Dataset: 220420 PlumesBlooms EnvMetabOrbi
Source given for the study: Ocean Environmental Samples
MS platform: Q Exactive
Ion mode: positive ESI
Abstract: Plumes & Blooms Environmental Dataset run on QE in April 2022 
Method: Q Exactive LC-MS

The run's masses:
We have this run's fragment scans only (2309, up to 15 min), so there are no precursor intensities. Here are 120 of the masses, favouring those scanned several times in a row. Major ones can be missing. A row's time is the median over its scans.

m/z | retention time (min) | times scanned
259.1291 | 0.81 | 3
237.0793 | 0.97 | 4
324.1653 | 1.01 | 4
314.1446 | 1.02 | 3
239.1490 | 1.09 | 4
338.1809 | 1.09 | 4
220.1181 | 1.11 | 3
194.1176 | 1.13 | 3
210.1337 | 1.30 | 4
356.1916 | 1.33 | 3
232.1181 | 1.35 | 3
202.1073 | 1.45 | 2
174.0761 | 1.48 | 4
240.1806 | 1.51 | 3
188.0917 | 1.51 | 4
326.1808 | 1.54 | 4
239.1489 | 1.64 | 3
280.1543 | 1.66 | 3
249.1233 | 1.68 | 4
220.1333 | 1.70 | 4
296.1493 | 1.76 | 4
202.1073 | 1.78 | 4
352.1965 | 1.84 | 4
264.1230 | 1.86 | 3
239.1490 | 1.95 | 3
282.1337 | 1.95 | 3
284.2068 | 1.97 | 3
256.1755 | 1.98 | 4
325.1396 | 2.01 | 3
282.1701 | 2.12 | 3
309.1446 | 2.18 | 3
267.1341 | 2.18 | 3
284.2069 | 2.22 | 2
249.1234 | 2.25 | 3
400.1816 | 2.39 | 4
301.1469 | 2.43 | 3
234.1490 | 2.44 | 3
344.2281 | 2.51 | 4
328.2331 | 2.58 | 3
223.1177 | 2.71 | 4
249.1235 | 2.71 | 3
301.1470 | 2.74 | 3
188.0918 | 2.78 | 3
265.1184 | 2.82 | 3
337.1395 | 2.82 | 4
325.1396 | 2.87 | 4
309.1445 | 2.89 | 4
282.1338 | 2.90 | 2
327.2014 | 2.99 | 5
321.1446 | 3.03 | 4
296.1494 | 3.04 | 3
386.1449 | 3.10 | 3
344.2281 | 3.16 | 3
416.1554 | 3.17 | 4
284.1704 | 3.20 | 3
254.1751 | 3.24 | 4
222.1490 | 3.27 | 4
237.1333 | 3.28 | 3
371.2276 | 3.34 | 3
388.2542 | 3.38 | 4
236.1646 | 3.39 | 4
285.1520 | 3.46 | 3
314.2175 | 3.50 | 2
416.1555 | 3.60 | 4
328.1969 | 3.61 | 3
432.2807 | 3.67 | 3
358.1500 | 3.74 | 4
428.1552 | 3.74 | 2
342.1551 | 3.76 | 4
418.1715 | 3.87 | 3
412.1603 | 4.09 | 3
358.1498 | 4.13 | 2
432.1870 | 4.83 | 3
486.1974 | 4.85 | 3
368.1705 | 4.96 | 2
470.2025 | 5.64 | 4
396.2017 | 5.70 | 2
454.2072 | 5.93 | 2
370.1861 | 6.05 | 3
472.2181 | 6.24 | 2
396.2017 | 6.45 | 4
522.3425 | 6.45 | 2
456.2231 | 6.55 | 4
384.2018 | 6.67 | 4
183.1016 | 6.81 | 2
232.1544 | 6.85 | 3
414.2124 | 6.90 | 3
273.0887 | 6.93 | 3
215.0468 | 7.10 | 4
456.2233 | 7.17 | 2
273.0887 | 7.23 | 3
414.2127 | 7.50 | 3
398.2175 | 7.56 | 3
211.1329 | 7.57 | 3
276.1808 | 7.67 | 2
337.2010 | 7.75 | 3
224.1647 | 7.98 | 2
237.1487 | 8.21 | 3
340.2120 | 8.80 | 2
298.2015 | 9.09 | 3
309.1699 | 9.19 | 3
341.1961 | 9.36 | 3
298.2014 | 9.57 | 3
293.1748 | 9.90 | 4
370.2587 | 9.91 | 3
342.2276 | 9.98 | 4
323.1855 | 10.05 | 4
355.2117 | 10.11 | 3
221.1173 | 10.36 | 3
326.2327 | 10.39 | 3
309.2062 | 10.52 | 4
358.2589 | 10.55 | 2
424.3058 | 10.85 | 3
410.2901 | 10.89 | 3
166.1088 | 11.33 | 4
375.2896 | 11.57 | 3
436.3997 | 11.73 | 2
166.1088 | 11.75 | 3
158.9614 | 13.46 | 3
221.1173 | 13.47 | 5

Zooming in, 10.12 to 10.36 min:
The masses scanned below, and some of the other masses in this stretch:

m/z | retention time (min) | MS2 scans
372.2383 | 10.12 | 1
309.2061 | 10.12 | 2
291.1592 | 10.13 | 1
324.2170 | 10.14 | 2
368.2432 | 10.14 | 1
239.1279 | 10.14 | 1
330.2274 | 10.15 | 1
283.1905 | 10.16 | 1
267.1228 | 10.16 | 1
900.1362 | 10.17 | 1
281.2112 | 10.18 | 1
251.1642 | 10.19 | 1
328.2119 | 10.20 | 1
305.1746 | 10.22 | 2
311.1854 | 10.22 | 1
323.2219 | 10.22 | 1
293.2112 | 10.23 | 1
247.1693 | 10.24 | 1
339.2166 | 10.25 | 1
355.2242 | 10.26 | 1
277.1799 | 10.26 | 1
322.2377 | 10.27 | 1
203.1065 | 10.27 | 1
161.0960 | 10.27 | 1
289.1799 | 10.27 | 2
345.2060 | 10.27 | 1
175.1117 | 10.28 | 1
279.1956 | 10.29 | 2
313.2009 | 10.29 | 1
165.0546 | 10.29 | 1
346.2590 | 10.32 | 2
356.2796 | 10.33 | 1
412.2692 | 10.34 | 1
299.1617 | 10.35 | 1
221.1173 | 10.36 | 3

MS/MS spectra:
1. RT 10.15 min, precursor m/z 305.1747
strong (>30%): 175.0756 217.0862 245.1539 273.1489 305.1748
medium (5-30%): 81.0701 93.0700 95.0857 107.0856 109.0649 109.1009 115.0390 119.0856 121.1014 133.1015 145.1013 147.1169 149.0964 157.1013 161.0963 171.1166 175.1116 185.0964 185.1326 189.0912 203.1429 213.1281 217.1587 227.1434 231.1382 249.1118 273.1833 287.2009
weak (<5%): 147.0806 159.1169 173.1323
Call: Composition C18H25O4+; not identified further. Estimated probability 0.98.
Peak formulas, by exact mass: 81.0701: C6H9+; 93.0700: C7H9+; 95.0857: C7H11+; 107.0856: C8H11+ (loss of C10H14O4); 109.0649: C7H9O+ (loss of C11H16O3); 109.1009: C8H13+ (loss of C10H12O4); 115.0390: C5H7O3+ (loss of C13H18O); 119.0856: C9H11+ (loss of C9H14O4); 121.1014: C9H13+ (loss of C9H12O4); 133.1015: C10H13+ (loss of C8H12O4); 145.1013: C11H13+ (loss of C7H12O4); 147.0806: C10H11O+ (loss of C8H14O3); 147.1169: C11H15+ (loss of C7H10O4); 149.0964: C10H13O+ (loss of C8H12O3); 157.1013: C12H13+ (loss of C6H12O4); 159.1169: C12H15+ (loss of C6H10O4); 161.0963: C11H13O+ (loss of C7H12O3); 171.1166: C13H15+ (loss of C5H10O4); 173.1323: C13H17+ (loss of C5H8O4); 175.0756: C11H11O2+ (loss of C7H14O2); 175.1116: C12H15O+ (loss of C6H10O3); 185.0964: C13H13O+ (loss of C5H12O3); 185.1326: C14H17+ (loss of C4H8O4); 189.0912: C12H13O2+ (loss of C6H12O2); 203.1429: C14H19O+ (loss of C4H6O3); 213.1281: C15H17O+ (loss of C3H8O3); 217.0862: C13H13O3+ (loss of C5H12O); 217.1587: C15H21O+ (loss of C3H4O3); 227.1434: C16H19O+ (loss of C2H6O3); 231.1382: C15H19O2+ (loss of C3H6O2); 245.1539: C16H21O2+ (loss of C2H4O2); 249.1118: C14H17O4+ (loss of C4H8); 273.1489: C17H21O3+ (loss of CH4O); 305.1748: C18H25O4+ (precursor)

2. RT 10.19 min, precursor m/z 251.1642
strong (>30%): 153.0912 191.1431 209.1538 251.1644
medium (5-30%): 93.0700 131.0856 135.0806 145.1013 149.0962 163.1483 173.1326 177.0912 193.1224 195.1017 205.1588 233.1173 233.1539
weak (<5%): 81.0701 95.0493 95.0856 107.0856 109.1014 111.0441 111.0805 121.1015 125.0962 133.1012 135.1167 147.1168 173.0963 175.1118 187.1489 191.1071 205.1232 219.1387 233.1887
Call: Composition C15H23O3+; not identified further. Estimated probability 1.00.
Peak formulas, by exact mass: 81.0701: C6H9+ (loss of C9H14O3); 93.0700: C7H9+ (loss of C8H14O3); 95.0493: C6H7O+ (loss of C9H16O2); 95.0856: C7H11+ (loss of C8H12O3); 107.0856: C8H11+ (loss of C7H12O3); 109.1014: C8H13+ (loss of C7H10O3); 111.0441: C6H7O2+ (loss of C9H16O); 111.0805: C7H11O+ (loss of C8H12O2); 121.1015: C9H13+ (loss of C6H10O3); 125.0962: C8H13O+ (loss of C7H10O2); 131.0856: C10H11+ (loss of C5H12O3); 133.1012: C10H13+ (loss of C5H10O3); 135.0806: C9H11O+ (loss of C6H12O2); 135.1167: C10H15+ (loss of C5H8O3); 145.1013: C11H13+ (loss of C4H10O3); 147.1168: C11H15+ (loss of C4H8O3); 149.0962: C10H13O+ (loss of C5H10O2); 153.0912: C9H13O2+ (loss of C6H10O); 163.1483: C12H19+ (loss of C3H4O3); 173.0963: C12H13O+; 173.1326: C13H17+ (loss of C2H6O3); 175.1118: C12H15O+ (loss of C3H8O2); 177.0912: C11H13O2+ (loss of C4H10O); 187.1489: C14H19+ (loss of CH2O2 + H2O); 191.1071: C12H15O2+ (loss of C3H8O); 191.1431: C13H19O+ (loss of C2H4O2); 193.1224: C12H17O2+ (loss of C3H6O); 195.1017: C11H15O3+ (loss of C4H8); 205.1232: C13H17O2+ (loss of C2H6O); 205.1588: C14H21O+ (loss of CH2O2); 209.1538: C13H21O2+ (loss of C2H2O); 219.1387: C14H19O2+ (loss of CH4O); 233.1539: C15H21O2+ (loss of H2O); 251.1644: C15H23O3+ (precursor)

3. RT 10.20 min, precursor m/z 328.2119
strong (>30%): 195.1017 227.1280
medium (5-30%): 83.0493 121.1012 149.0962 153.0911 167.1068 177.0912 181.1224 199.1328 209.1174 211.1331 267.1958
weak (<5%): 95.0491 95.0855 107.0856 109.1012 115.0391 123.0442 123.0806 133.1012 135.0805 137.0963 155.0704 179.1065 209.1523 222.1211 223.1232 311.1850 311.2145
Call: Composition C17H30NO5+; not identified further. Estimated probability 0.95.
Peak formulas, by exact mass: 83.0493: C5H7O+; 121.1012: C9H13+; 133.1012: C10H13+ (loss of C7H17NO5); 135.0805: C9H11O+ (loss of C8H19NO4); 149.0962: C10H13O+ (loss of C7H17NO4); 153.0911: C9H13O2+ (loss of C8H17NO3); 155.0704: C8H11O3+ (loss of C9H19NO2); 167.1068: C10H15O2+ (loss of C7H15NO3); 177.0912: C11H13O2+; 181.1224: C11H17O2+ (loss of C6H13NO3); 195.1017: C11H15O3+ (loss of C6H15NO2); 199.1328: C11H19O3+ (loss of C6H11NO2); 209.1174: C12H17O3+ (loss of C5H13NO2); 211.1331: C12H19O3+ (loss of C5H11NO2); 227.1280: C12H19O4+ (loss of C5H11NO); 267.1958: C16H27O3+ (loss of CH3NO2)

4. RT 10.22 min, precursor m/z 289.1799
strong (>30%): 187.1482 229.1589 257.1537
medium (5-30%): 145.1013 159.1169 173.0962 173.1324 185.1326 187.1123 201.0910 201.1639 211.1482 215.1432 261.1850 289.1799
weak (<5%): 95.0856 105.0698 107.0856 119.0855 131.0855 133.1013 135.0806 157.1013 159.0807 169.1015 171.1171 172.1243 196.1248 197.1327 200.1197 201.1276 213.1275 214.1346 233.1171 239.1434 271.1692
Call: Composition C18H25O3+; not identified further. Estimated probability 1.00.
Peak formulas, by exact mass: 145.1013: C11H13+ (loss of C7H12O3); 159.1169: C12H15+ (loss of C6H10O3); 171.1171: C13H15+ (loss of C5H10O3); 173.0962: C12H13O+ (loss of C6H12O2); 173.1324: C13H17+ (loss of C5H8O3); 185.1326: C14H17+ (loss of C4H8O3); 187.1123: C13H15O+ (loss of C5H10O2); 187.1482: C14H19+ (loss of C4H6O3); 201.0910: C13H13O2+ (loss of C5H12O); 201.1639: C15H21+ (loss of C3H4O3); 211.1482: C16H19+ (loss of C2H6O3); 215.1432: C15H19O+ (loss of C3H6O2); 229.1589: C16H21O+ (loss of C2H4O2); 257.1537: C17H21O2+ (loss of CH4O); 261.1850: C17H25O2+ (loss of CO); 289.1799: C18H25O3+ (precursor)

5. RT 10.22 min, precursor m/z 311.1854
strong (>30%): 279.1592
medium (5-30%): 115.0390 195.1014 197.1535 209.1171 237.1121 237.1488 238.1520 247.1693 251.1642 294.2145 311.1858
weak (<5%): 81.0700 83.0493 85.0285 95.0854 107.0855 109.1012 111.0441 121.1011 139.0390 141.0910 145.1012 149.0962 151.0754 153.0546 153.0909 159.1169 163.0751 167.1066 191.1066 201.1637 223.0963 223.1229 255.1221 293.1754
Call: Composition C17H27O5+; not identified further. Estimated probability 0.99.
Peak formulas, by exact mass: 115.0390: C5H7O3+ (loss of C12H20O2); 195.1014: C11H15O3+ (loss of C6H12O2); 197.1535: C12H21O2+ (loss of C5H6O3); 209.1171: C12H17O3+ (loss of C5H10O2); 237.1121: C13H17O4+ (loss of C4H10O); 237.1488: C14H21O3+ (loss of C3H6O2); 247.1693: C16H23O2+ (loss of CH2O2 + H2O); 251.1642: C15H23O3+ (loss of C2H4O2); 279.1592: C16H23O4+ (loss of CH4O); 311.1858: C17H27O5+ (precursor)

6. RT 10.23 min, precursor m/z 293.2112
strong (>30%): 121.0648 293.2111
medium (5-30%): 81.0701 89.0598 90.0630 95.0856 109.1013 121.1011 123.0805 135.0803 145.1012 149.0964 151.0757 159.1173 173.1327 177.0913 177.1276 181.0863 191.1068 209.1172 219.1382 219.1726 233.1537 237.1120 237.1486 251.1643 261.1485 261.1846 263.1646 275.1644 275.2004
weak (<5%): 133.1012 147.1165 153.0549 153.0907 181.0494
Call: Composition C18H29O3+; not identified further. Estimated probability 0.96.
Peak formulas, by exact mass: 81.0701: C6H9+; 95.0856: C7H11+ (loss of C11H18O3); 109.1013: C8H13+ (loss of C10H16O3); 121.0648: C8H9O+ (loss of C10H20O2); 121.1011: C9H13+ (loss of C9H16O3); 123.0805: C8H11O+ (loss of C10H18O2); 133.1012: C10H13+ (loss of C8H16O3); 135.0803: C9H11O+ (loss of C9H18O2); 145.1012: C11H13+ (loss of C7H16O3); 147.1165: C11H15+ (loss of C7H14O3); 149.0964: C10H13O+ (loss of C8H16O2); 151.0757: C9H11O2+ (loss of C9H18O); 153.0549: C8H9O3+ (loss of C10H20); 153.0907: C9H13O2+ (loss of C9H16O); 159.1173: C12H15+ (loss of C6H14O3); 173.1327: C13H17+ (loss of C5H12O3); 177.0913: C11H13O2+ (loss of C7H16O); 177.1276: C12H17O+ (loss of C6H12O2); 181.0863: C10H13O3+ (loss of C8H16); 191.1068: C12H15O2+ (loss of C6H14O); 209.1172: C12H17O3+ (loss of C6H12); 219.1382: C14H19O2+ (loss of C4H10O); 233.1537: C15H21O2+ (loss of C3H8O); 237.1486: C14H21O3+ (loss of C4H8); 251.1643: C15H23O3+ (loss of C3H6); 261.1846: C17H25O2+ (loss of CH4O); 263.1646: C16H23O3+ (loss of C2H6); 275.2004: C18H27O2+ (loss of H2O); 293.2111: C18H29O3+ (precursor)

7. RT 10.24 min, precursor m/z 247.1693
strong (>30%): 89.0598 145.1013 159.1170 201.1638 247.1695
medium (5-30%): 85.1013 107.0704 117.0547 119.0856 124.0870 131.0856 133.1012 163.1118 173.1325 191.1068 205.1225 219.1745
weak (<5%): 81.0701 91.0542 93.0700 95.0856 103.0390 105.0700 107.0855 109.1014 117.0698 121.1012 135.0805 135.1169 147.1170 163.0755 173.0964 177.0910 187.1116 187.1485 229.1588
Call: Composition C16H23O2+; not identified further. Estimated probability 1.00.
Peak formulas, by exact mass: 85.1013: C6H13+ (loss of C10H10O2); 91.0542: C7H7+ (loss of C9H16O2); 93.0700: C7H9+ (loss of C9H14O2); 95.0856: C7H11+ (loss of C9H12O2); 105.0700: C8H9+ (loss of C8H14O2); 107.0855: C8H11+ (loss of C8H12O2); 117.0698: C9H9+ (loss of C7H14O2); 119.0856: C9H11+ (loss of C7H12O2); 121.1012: C9H13+ (loss of C7H10O2); 131.0856: C10H11+ (loss of C6H12O2); 133.1012: C10H13+ (loss of C6H10O2); 145.1013: C11H13+ (loss of C5H10O2); 147.1170: C11H15+ (loss of C5H8O2); 159.1170: C12H15+ (loss of C4H8O2); 163.1118: C11H15O+ (loss of C5H8O); 173.0964: C12H13O+ (loss of C4H10O); 173.1325: C13H17+ (loss of C3H6O2); 177.0910: C11H13O2+ (loss of C5H10); 191.1068: C12H15O2+ (loss of C4H8); 201.1638: C15H21+ (loss of CH2O2); 205.1225: C13H17O2+ (loss of C3H6); 219.1745: C15H23O+ (loss of CO); 229.1588: C16H21O+ (loss of H2O); 247.1695: C16H23O2+ (precursor)

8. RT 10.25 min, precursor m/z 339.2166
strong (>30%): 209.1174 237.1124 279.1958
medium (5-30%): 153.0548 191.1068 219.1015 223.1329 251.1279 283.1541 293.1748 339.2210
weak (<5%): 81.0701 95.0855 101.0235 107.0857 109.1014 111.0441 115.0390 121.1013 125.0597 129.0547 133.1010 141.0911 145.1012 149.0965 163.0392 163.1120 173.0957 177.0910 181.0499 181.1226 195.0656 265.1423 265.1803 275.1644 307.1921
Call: C19H31O5+; most likely C19H30O5 as [M+H]+. No structure assigned. Estimated probability 0.92.
Peak formulas, by exact mass: 115.0390: C5H7O3+; 149.0965: C10H13O+ (loss of C9H18O4); 153.0548: C8H9O3+ (loss of C11H22O2); 181.0499: C9H9O4+ (loss of C10H22O); 191.1068: C12H15O2+ (loss of C7H16O3); 209.1174: C12H17O3+ (loss of C7H14O2); 223.1329: C13H19O3+ (loss of C6H12O2); 237.1124: C13H17O4+ (loss of C6H14O); 251.1279: C14H19O4+ (loss of C5H12O); 279.1958: C17H27O3+ (loss of C2H4O2); 283.1541: C15H23O5+ (loss of C4H8); 293.1748: C17H25O4+ (loss of C2H6O)

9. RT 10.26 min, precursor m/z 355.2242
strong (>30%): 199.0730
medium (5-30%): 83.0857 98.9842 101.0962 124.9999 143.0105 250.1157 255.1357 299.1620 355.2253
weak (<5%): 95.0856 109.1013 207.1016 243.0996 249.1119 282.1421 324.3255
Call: C16H36O6P+; most likely C16H35O6P as [M+H]+. No structure assigned. Estimated probability 0.99. Likely class: Organic phosphoric acids and derivatives.
Peak formulas, by exact mass: 83.0857: C6H11+; 98.9842: H4O4P+; 101.0962: C6H13O+; 124.9999: C2H6O4P+; 143.0105: C2H8O5P+; 199.0730: C6H16O5P+ (loss of C10H20O); 255.1357: C10H24O5P+ (loss of C6H12O); 299.1620: C12H28O6P+ (loss of C4H8); 355.2253: C16H36O6P+ (precursor)
Chance of each structure for C16H35O6P [M+H]+: CCCCOCCOP(=O)(OCCCC)OCCOCCCC (in silico), p=0.22; other, p=0.78

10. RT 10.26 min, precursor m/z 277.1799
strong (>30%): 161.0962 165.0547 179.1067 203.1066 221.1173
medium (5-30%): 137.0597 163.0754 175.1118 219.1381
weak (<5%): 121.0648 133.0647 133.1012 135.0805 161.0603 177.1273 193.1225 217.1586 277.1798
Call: Composition C17H25O3+; not identified further. Estimated probability 1.00.
Peak formulas, by exact mass: 137.0597: C8H9O2+ (loss of C9H16O); 161.0603: C10H9O2+ (loss of C7H16O); 161.0962: C11H13O+ (loss of C6H12O2); 163.0754: C10H11O2+ (loss of C7H14O); 165.0547: C9H9O3+ (loss of C8H16); 175.1118: C12H15O+ (loss of C5H10O2); 179.1067: C11H15O2+ (loss of C6H10O); 203.1066: C13H15O2+ (loss of C4H10O); 219.1381: C14H19O2+ (loss of C3H6O); 221.1173: C13H17O3+ (loss of C4H8); 277.1798: C17H25O3+ (precursor)

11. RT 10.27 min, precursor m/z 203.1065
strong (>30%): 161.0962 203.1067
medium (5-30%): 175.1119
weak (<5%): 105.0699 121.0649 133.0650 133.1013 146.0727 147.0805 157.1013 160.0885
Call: Composition C13H15O2+; not identified further. Estimated probability 1.00.
Peak formulas, by exact mass: 161.0962: C11H13O+ (loss of C2H2O); 175.1119: C12H15O+ (loss of CO); 203.1067: C13H15O2+ (precursor)

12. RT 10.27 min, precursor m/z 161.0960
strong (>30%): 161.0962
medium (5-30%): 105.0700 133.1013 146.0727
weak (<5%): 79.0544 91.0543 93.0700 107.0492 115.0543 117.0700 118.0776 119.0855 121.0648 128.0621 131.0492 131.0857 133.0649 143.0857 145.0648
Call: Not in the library, but it fragments like 4-Phenyl-3-buten-2-one (CC(=O)C=Cc1ccccc1) offset by +14.0157 = +CH2. So [M+H]+ of C11H12O. Reads as one more CH2 (methylated form or homolog). Treat the relationship as a lead only.
Peak formulas, by exact mass: 79.0544: C6H7+ (loss of C5H6O); 91.0543: C7H7+ (loss of C4H6O); 93.0700: C7H9+ (loss of C4H4O); 105.0700: C8H9+ (loss of C3H4O); 107.0492: C7H7O+ (loss of C4H6); 115.0543: C9H7+ (loss of C2H6O); 117.0700: C9H9+ (loss of C2H4O); 119.0855: C9H11+ (loss of C2H2O); 121.0648: C8H9O+ (loss of C3H4); 131.0492: C9H7O+ (loss of C2H6); 131.0857: C10H11+ (loss of CH2O); 133.1013: C10H13+ (loss of CO); 143.0857: C11H11+ (loss of H2O); 145.0648: C10H9O+ (loss of CH4); 146.0727: C10H10O+•; 161.0962: C11H13O+ (precursor)

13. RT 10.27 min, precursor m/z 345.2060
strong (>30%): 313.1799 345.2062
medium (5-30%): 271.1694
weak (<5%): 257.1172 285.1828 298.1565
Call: C21H29O4+; most likely C21H28O4 as [M+H]+. No structure assigned. Estimated probability 0.87.
Peak formulas, by exact mass: 271.1694: C18H23O2+ (loss of C3H6O2); 313.1799: C20H25O3+ (loss of CH4O); 345.2062: C21H29O4+ (precursor)

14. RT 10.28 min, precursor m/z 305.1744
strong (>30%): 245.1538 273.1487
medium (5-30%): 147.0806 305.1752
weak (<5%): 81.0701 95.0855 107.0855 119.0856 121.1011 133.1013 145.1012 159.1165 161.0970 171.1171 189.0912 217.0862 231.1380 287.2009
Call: Composition C18H25O4+; not identified further. Estimated probability 1.00.
Peak formulas, by exact mass: 147.0806: C10H11O+ (loss of C8H14O3); 245.1538: C16H21O2+ (loss of C2H4O2); 273.1487: C17H21O3+ (loss of CH4O); 305.1752: C18H25O4+ (precursor)

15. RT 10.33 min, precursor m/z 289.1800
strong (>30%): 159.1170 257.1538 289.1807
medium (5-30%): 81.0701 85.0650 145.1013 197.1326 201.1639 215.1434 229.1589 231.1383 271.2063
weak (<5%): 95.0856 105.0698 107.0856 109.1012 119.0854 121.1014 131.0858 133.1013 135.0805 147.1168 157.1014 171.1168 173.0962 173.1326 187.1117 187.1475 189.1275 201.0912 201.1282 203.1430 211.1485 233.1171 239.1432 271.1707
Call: Composition C18H25O3+; not identified further. Estimated probability 1.00.
Peak formulas, by exact mass: 81.0701: C6H9+; 85.0650: C5H9O+; 133.1013: C10H13+ (loss of C8H12O3); 145.1013: C11H13+ (loss of C7H12O3); 159.1170: C12H15+ (loss of C6H10O3); 197.1326: C15H17+ (loss of C3H8O3); 201.1639: C15H21+ (loss of C3H4O3); 211.1485: C16H19+ (loss of C2H6O3); 215.1434: C15H19O+ (loss of C3H6O2); 229.1589: C16H21O+ (loss of C2H4O2); 231.1383: C15H19O2+ (loss of C3H6O); 257.1538: C17H21O2+ (loss of CH4O); 289.1807: C18H25O3+ (precursor)

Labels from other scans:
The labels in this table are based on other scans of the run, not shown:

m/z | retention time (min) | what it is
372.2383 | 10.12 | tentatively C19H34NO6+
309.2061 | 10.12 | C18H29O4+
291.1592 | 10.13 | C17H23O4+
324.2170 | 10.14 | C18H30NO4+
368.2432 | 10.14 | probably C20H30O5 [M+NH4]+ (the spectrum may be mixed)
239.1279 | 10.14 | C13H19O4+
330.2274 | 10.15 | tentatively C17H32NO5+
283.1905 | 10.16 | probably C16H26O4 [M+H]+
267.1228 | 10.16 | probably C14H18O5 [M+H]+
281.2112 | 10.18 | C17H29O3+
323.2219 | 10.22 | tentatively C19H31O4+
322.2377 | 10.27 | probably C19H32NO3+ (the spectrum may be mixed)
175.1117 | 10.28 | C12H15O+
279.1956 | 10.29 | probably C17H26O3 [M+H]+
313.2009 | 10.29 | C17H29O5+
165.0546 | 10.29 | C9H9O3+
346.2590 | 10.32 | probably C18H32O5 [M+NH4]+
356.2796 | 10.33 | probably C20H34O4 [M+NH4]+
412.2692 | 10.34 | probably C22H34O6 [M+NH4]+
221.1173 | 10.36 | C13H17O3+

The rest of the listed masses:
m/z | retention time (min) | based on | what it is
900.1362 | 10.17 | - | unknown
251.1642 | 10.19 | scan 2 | C15H23O3+
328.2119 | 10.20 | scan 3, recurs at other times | C17H30NO5+ (perhaps background, or a peak's tail)
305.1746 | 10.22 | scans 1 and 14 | C18H25O4+
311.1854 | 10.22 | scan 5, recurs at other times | C17H27O5+ (perhaps background, or a peak's tail)
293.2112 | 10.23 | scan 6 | C18H29O3+
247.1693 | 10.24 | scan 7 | C16H23O2+
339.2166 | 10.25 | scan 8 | probably C19H30O5 [M+H]+
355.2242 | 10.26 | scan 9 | probably C16H35O6P [M+H]+
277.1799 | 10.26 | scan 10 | C17H25O3+
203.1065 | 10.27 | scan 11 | C13H15O2+
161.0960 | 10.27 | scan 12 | probably C11H12O [M+H]+
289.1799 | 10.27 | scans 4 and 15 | C18H25O3+
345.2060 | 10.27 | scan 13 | probably C21H28O4 [M+H]+
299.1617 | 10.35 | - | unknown